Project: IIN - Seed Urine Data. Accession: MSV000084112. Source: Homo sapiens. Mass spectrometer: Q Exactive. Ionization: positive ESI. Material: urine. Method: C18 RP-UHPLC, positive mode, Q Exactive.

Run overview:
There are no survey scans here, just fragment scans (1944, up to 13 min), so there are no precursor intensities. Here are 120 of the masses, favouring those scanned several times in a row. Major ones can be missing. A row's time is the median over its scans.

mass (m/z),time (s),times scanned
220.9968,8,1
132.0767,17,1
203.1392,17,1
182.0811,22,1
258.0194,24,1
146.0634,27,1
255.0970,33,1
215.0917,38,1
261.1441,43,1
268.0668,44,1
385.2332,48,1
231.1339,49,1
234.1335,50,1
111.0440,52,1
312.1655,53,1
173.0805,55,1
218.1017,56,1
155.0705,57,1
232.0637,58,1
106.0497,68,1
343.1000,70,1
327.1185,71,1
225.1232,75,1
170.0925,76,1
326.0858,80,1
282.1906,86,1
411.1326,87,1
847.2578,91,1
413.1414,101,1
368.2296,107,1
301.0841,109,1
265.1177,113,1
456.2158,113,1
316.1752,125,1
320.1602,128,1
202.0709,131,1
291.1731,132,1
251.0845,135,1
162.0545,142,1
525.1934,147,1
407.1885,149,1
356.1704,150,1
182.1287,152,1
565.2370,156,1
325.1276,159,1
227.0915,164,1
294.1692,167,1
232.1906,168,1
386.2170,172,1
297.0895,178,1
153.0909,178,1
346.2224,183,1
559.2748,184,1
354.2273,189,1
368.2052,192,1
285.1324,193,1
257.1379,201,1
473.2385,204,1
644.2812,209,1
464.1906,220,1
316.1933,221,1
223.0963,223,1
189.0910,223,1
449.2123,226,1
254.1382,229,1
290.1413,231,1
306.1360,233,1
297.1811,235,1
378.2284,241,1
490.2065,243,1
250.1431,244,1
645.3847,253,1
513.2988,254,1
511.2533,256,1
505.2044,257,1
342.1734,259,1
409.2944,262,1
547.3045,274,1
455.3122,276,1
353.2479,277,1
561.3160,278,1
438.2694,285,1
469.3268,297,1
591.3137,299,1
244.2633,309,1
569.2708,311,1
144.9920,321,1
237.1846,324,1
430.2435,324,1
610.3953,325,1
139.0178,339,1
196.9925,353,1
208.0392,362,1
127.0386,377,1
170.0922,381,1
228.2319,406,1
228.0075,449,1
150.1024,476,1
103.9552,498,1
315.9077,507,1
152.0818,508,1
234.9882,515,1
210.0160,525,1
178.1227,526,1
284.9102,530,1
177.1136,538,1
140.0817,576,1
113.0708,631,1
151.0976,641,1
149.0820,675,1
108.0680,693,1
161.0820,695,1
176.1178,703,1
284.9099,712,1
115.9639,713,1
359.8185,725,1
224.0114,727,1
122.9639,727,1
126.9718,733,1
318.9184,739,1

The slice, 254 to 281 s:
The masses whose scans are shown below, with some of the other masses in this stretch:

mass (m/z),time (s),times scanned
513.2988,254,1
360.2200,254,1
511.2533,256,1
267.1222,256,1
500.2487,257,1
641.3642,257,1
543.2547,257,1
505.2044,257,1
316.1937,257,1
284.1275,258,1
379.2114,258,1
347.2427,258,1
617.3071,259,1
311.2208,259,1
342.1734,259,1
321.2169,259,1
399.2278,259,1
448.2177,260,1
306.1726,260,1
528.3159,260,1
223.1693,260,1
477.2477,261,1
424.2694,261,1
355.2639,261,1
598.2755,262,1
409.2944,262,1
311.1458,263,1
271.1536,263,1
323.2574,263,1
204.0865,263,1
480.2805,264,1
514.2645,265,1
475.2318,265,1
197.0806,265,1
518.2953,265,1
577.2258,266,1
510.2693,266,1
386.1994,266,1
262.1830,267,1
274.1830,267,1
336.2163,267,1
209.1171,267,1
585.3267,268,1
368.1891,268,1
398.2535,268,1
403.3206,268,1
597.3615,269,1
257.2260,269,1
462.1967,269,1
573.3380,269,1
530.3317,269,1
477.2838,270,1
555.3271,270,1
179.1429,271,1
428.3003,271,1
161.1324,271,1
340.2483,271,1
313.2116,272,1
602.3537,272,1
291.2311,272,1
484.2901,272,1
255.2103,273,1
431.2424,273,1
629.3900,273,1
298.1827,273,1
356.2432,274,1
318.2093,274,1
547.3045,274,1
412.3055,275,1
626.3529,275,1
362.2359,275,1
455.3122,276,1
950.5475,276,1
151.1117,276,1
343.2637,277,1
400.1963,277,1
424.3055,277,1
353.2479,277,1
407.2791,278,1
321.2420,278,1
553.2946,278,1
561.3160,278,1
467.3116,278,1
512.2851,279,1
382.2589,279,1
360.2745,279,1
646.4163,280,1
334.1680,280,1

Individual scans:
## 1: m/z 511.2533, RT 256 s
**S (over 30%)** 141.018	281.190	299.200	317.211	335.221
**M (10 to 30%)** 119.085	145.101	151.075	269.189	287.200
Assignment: C26H39O10+; most likely C26H38O10 as [M+H]+. No structure assigned. Estimated probability 0.95.

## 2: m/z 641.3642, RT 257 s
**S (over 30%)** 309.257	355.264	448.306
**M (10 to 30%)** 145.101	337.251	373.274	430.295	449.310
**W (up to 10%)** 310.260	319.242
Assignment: C32H53N2O11+; most likely C32H49NO11 as [M+NH4]+. No structure assigned. Estimated probability 0.98.
Possible structures for C32H49NO11 [M+NH4]+ (probability):
8% CC(CCC(=O)NCC(=O)O)C1CCC2C3CCC4CC(OC(=O)C(O)C(O)C(O)C(O)C=O)CCC4(C)C3CC(=O)C12C (in silico)
6% CC(CCC(=O)NCC(=O)O)C1CCC2C3CCC4CC(OC5OC(C(=O)O)C(O)C(O)C5O)CCC4(C)C3CC(=O)C12C (in silico)
86% other

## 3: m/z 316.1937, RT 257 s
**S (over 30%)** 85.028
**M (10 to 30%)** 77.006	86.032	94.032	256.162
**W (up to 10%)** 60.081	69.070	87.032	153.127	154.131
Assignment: Ion formula probably C16H30NO3S+. This spectrum alone may not be enough to confirm it. Estimated probability 0.55.

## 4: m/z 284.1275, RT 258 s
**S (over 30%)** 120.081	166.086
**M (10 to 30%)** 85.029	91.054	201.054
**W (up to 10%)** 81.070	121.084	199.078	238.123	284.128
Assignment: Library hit: O=C(Cc1ccccc1)NC(Cc1ccccc1)C(=O)O; C17H17NO3; [M+H]+. Regioisomers cannot be ruled out by MS2. Compound class: Organic acids and derivatives / Carboxylic acids and derivatives.

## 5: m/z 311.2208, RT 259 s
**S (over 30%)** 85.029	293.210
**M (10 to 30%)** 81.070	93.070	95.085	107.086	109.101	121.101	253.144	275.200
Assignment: Ion formula C18H31O4+; adduct and structure open. Estimated probability 0.99.

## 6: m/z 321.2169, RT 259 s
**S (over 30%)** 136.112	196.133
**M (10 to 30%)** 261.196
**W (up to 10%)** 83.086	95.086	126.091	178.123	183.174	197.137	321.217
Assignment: Ion formula probably C18H29N2O3+. Estimated probability 0.81.

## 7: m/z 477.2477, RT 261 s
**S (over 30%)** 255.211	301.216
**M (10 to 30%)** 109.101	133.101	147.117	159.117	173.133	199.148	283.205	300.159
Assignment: Ion formula C26H37O8+; adduct and structure open. Estimated probability 0.96.

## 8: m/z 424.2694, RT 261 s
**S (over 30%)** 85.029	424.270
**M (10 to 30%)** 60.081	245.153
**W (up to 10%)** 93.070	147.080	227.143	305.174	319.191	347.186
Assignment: Fragments are those of a acylcarnitine. Mass fits CAR 16:4;O2, C23H37NO6, as [M+H]+. Only the carbons, unsaturation and extra oxygens of the chain are known.

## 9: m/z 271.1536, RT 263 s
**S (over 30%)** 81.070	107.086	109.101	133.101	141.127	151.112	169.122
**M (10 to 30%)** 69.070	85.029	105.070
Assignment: Ion formula C14H23O5+; adduct and structure open. Estimated probability 0.99.

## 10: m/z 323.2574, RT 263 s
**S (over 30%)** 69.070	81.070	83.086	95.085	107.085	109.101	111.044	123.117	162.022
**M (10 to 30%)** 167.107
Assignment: Ion formula C20H35O3+; adduct and structure open. Estimated probability 1.00.

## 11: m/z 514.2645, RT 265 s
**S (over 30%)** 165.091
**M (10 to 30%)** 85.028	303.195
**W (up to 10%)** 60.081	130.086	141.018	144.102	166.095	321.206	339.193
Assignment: C25H40NO10+; most likely C25H36O10 as [M+NH4]+. No structure assigned. Estimated probability 0.99. Class: Organooxygen compounds.
Possible structures for C25H36O10 [M+NH4]+ (probability):
32% alpha-CMBHC glucuronide, Cc1c(C)c2c(c(C)c1OC1OC(C(=O)O)C(O)C(O)C1O)CCC(C)(CCCC(C)C(=O)O)O2
4% Cc1c(C)c2c(c(C)c1O)CCC(C)(CCCC(C)C(=O)OC1OC(C(=O)O)C(O)C(O)C1O)O2 (in silico)
64% other

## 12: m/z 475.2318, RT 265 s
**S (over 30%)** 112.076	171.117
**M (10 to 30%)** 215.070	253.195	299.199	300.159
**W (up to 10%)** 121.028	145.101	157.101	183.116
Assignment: C26H35O8+; most likely C26H34O8 as [M+H]+. No structure assigned. Estimated probability 0.96.

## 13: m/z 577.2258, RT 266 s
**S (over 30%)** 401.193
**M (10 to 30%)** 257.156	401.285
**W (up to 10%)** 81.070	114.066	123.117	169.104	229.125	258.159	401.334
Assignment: Neutral losses: C6H8O6 to 401.193. Ion formula probably C27H38NaO12+. Estimated probability 0.51.

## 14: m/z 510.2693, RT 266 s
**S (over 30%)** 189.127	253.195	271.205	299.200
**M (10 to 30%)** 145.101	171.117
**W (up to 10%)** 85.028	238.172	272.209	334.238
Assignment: C26H40NO9+; most likely C26H36O9 as [M+NH4]+. No structure assigned. Estimated probability 0.97.

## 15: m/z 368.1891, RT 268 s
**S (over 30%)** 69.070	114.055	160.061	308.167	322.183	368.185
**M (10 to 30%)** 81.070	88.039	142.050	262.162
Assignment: C19H30NO4S+; most likely C19H29NO4S as [M+H]+. No structure assigned. Estimated probability 0.75.

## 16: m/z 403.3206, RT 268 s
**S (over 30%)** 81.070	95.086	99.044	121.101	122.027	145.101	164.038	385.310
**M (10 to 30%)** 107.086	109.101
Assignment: Ion formula C26H43O3+; adduct and structure open. Estimated probability 0.99. Class: Steroids and steroid derivatives.

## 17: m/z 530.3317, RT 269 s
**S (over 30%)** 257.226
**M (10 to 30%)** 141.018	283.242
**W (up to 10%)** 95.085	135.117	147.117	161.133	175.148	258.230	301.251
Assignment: C27H48NO9+; most likely C27H44O9 as [M+NH4]+. No structure assigned. Estimated probability 0.94.
Possible structures for C27H44O9 [M+NH4]+ (probability):
36% Pregnanetriol 3a-O-b-glucuronide, CC(O)C1(O)CCC2C3CCC4CC(OC5OC(C(=O)O)C(O)C(O)C5O)CCC4(C)C3CCC21C
7% CC(O)C1CCC2C3CC(OC4OC(C(=O)O)C(O)C(O)C4O)C4CC(O)CCC4(C)C3CCC12C
6% CC(O)C1CCC2C3CC(O)C4CC(OC5OC(C(=O)O)C(O)C(O)C5O)CCC4(C)C3CCC12C
4% CC12CCC(O)CC1CCC1C2CCC2(C)C(C(CO)OC3OC(C(=O)O)C(O)C(O)C3O)CCC12
47% other

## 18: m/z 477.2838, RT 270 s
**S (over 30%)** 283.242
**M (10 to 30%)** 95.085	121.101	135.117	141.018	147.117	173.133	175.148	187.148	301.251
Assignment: Comes out with scan 17, and the two masses fit one molecule, C27H44O9, as [M+NH4]+ there and [M+H-2H2O]+ here. The ion is then C27H41O7+.

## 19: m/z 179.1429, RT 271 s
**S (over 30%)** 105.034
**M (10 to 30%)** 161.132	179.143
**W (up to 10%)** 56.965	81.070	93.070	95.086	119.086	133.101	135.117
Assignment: Neutral losses: H2O to 161.132. Ion formula C12H19O+; adduct and structure open. May be an in-source fragment. Much of the strong signal is not assigned to this ion.

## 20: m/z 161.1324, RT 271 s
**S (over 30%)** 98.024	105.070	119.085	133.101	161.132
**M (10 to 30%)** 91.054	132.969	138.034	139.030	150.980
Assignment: Ion formula C12H17+; adduct and structure open. Estimated probability 1.00.

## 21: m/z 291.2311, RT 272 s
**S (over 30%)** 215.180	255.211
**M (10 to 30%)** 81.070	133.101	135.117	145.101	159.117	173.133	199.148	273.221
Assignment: Ion formula C19H31O2+; adduct and structure open. Estimated probability 1.00. Class: Steroids and steroid derivatives.

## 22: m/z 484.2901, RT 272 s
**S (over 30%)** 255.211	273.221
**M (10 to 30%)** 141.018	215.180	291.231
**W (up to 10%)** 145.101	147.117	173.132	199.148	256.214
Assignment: Likely Androsterone glucuronide, CC12CCC3C(CCC4CC(OC5OC(C(=O)O)C(O)C(O)C5O)CCC43C)C1CCC2=O or a close isomer (C25H38O8, [M+NH4]+). Estimated probability 0.75. Class: Steroids and steroid derivatives.

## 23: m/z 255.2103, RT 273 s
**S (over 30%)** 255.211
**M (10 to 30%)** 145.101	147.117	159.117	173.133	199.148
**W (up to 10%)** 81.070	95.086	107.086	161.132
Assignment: Ion formula C19H27+; adduct and structure open. Estimated probability 1.00.

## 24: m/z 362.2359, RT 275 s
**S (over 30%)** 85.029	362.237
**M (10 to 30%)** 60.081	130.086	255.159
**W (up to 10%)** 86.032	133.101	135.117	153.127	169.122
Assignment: Ion formula probably C18H36NO4S+. Estimated probability 0.81.
Possible structures for C18H36NO4S [M]+ (probability):
8% C[N+](C)(C)CC(CC(=O)O)OC(=O)CCCCCCCCCCS (in silico)
8% CSCCCCCCCCCC(=O)OC(CC(=O)O)C[N+](C)(C)C (in silico)
84% other

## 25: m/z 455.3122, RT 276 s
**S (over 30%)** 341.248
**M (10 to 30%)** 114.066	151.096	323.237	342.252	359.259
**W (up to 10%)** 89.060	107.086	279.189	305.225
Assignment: Ion formula probably C29H43O4+. May be an in-source fragment. Estimated probability 0.84.

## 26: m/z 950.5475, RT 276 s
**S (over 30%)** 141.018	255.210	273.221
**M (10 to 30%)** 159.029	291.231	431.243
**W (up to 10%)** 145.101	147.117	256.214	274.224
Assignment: Elutes with scan 22, and the two masses fit one molecule, C25H38O8, as [M+NH4]+ there and [2M+NH4]+ here. Tentatively Androsterone glucuronide, CC12CCC3C(CCC4CC(OC5OC(C(=O)O)C(O)C(O)C5O)CCC43C)C1CCC2=O or a related isomer (C25H38O8, [2M+NH4]+). Estimated probability 0.68. Class: Steroids and steroid derivatives. Another ion of the same compound would help confirm this.

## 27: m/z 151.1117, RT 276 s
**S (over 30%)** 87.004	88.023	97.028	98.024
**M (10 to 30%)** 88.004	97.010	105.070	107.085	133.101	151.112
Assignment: Neutral losses: H2O to 133.101, C2H6O to 105.070. Ion formula C10H15O+; adduct and structure open. Much of the strong signal is not assigned to this ion.

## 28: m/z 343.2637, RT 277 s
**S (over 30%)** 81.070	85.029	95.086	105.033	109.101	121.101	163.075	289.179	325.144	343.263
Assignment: Ion formula C23H35O2+; adduct and structure open. Estimated probability 1.00.

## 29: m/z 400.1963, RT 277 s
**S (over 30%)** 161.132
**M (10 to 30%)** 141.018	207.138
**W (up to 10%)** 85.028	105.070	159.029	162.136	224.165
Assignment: Likely CC(C)Cc1ccc(C(C)C(=O)OC2OC(C(=O)O)C(O)C(O)C2O)cc1 or a close isomer (C19H26O8, [M+NH4]+). Estimated probability 0.71. Class: Organooxygen compounds.

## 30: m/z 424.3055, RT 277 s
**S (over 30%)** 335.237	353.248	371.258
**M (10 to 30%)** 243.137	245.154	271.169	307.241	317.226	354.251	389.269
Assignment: Neutral losses: H2O + NH3 to 389.269. [M+NH4]+ of C24H38O5; best candidate, uncertain: 7-Ketodeoxycholic acid, CC(CCC(=O)O)C1CCC2C3C(=O)CC4CC(O)CCC4(C)C3CC(O)C12C. Estimated probability 0.66. Class: Steroids and steroid derivatives.
Possible structures for C24H38O5 [M+NH4]+ (probability):
66% 7-Ketodeoxycholic acid, CC(CCC(=O)O)C1CCC2C3C(=O)CC4CC(O)CCC4(C)C3CC(O)C12C
34% other

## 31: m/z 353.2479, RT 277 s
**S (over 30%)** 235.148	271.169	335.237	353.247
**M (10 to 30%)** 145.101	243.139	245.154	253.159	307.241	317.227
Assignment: Ion formula C24H33O2+; adduct and structure open. Estimated probability 0.99. Class: Steroids and steroid derivatives.

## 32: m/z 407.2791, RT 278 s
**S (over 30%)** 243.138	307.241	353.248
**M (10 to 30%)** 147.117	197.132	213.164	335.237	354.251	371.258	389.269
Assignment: Elutes with scan 30, and together they fit one molecule, C24H38O5, as [M+NH4]+ there and [M+H]+ here. Without that clue: Level 2: 3-alpha-7-beta-12-keto | C24H38O5 | [M+H]+ | CC(CCC(=O)O)C1CCC2C3C(O)CC4CC(O)CCC4(C)C3CC(=O)C12C Regioisomers cannot be ruled out by MS2.

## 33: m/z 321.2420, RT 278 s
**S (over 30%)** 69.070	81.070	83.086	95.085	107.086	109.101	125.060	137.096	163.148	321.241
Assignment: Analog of FA 18:4; mass difference +44.0262, +C2H4O. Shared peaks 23, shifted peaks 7. So [M+H]+ of C20H32O3. The link is tentative.

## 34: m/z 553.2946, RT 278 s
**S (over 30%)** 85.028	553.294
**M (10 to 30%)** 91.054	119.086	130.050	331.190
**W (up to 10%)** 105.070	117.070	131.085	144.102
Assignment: Fragments with one fitting formula: 144.102 C7H14NO2+, 130.050 C5H8NO3+, 119.086 C9H11+, 91.054 C7H7+, 85.028 C4H5O2+. Candidate ion formulas, none certain: C28H45N2O7S+ 0.14.

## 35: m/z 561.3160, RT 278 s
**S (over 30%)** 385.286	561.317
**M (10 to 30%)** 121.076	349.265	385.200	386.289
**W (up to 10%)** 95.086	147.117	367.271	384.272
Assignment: Neutral losses: C6H8O6 to 385.286. Ion formula probably C30H45N2O8+. Estimated probability 0.51.

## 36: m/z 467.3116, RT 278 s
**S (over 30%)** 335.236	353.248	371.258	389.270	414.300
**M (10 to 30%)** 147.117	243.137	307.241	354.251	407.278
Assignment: Fragments with one fitting formula: 147.117 C11H15+.

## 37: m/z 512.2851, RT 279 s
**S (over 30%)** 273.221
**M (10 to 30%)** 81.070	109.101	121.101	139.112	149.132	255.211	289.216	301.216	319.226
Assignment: C26H42NO9+; most likely C26H38O9 as [M+NH4]+. No structure assigned. Estimated probability 0.93.

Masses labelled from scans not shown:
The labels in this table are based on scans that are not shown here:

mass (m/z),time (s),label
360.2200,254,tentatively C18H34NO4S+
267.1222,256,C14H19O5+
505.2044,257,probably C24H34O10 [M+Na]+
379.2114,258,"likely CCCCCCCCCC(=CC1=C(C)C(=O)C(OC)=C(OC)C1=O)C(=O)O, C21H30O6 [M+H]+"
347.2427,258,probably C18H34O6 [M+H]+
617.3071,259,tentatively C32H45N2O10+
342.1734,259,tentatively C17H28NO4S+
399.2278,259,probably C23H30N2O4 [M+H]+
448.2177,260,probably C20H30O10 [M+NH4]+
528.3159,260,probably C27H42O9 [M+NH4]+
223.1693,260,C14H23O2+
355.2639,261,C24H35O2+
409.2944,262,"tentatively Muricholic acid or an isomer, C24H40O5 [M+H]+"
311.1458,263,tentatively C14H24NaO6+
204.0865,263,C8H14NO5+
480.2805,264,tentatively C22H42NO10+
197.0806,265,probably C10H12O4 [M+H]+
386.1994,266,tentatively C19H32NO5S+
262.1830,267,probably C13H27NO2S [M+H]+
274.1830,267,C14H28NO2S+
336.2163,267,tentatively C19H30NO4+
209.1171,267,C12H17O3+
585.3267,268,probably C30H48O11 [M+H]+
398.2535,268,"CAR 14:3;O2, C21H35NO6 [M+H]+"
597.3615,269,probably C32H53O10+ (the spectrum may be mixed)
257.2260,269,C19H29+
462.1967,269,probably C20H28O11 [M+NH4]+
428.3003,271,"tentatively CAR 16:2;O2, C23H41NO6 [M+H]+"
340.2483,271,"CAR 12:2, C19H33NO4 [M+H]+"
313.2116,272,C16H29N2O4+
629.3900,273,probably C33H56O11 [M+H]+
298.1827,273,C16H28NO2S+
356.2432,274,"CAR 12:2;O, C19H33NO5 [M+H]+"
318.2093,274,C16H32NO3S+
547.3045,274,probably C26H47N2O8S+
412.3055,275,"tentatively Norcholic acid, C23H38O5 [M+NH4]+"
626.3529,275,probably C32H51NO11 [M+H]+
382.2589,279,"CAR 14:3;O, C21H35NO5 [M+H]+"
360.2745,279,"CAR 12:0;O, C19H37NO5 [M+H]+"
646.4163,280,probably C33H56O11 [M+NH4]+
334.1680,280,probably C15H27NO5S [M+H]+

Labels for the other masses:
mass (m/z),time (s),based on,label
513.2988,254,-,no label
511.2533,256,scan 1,probably C26H38O10 [M+H]+
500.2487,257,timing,probably [M+NH4]+ of the molecule that gives 505.2044 (C24H34O10)
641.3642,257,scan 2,probably C32H49NO11 [M+NH4]+
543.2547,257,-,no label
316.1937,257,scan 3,tentatively C16H30NO3S+
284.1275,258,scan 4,"putatively O=C(Cc1ccccc1)NC(Cc1ccccc1)C(=O)O, C17H17NO3 [M+H]+"
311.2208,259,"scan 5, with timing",probably [M+H-2H2O]+ of the molecule that gives 347.2427 (C18H34O6)
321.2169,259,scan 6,tentatively C18H29N2O3+
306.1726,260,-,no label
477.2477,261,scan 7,C26H37O8+
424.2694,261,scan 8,"CAR 16:4;O2, C23H37NO6 [M+H]+"
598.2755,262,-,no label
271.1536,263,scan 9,C14H23O5+
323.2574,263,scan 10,C20H35O3+
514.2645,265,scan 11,probably C25H36O10 [M+NH4]+
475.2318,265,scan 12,probably C26H34O8 [M+H]+
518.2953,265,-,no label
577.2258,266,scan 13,tentatively C27H38NaO12+
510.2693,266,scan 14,probably C26H36O9 [M+NH4]+
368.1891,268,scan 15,probably C19H29NO4S [M+H]+
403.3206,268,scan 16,C26H43O3+
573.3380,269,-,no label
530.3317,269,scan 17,probably C27H44O9 [M+NH4]+
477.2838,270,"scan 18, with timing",probably [M+H-2H2O]+ of the molecule that gives 530.3317 (C27H44O9)
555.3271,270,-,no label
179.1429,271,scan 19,probably C12H19O+ (the spectrum may be mixed)
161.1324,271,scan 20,C12H17+
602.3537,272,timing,probably [M+NH4]+ of the molecule that gives 585.3267 (C30H48O11)
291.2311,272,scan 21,C19H31O2+
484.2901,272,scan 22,"likely Androsterone glucuronide or an isomer, C25H38O8 [M+NH4]+"
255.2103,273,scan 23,C19H27+
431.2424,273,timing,probably [M+H-2H2O]+ of the molecule that gives 484.2901 (likely Androsterone glucuronide or an isomer)
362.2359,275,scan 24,tentatively C18H36NO4S+
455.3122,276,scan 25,tentatively C29H43O4+
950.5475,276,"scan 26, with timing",probably [2M+NH4]+ of the molecule that gives 484.2901 (likely Androsterone glucuronide or an isomer)
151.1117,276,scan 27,probably C10H15O+ (the spectrum may be mixed)
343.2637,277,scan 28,C23H35O2+
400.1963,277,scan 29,"likely CC(C)Cc1ccc(C(C)C(=O)OC2OC(C(=O)O)C(O)C(O)C2O)cc1 or an isomer, C19H26O8 [M+NH4]+"
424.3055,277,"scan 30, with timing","tentatively 7-Ketodeoxycholic acid, C24H38O5 [M+NH4]+, though it may just be [M+NH4]+ of the molecule that gives 407.2791 (putatively 3-alpha-7-beta-12-keto)"
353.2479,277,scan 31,C24H33O2+
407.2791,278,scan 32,"putatively 3-alpha-7-beta-12-keto, C24H38O5 [M+H]+"
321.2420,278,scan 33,probably C20H32O3 [M+H]+
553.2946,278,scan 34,no label
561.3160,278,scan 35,tentatively C30H45N2O8+
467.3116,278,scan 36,no label
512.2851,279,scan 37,probably C26H38O9 [M+NH4]+

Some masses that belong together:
- At 257 s, 2 masses probably come from one molecule, C24H34O10: 505.2044 [M+Na]+ and 500.2487 [M+NH4]+.
- At 258 s, 2 masses probably come from one molecule, C18H34O6: 347.2427 [M+H]+ and 311.2208 [M+H-2H2O]+.
- At 268 s, 2 masses probably come from one molecule, C30H48O11: 585.3267 [M+H]+ and 602.3537 [M+NH4]+.
- At 269 s, 2 masses probably come from one molecule, C27H44O9: 530.3317 [M+NH4]+ and 477.2838 [M+H-2H2O]+.
- At 272 s, 3 masses probably come from one molecule, likely Androsterone glucuronide or an isomer (C25H38O8): 484.2901 [M+NH4]+, 431.2424 [M+H-2H2O]+ and 950.5475 [2M+NH4]+.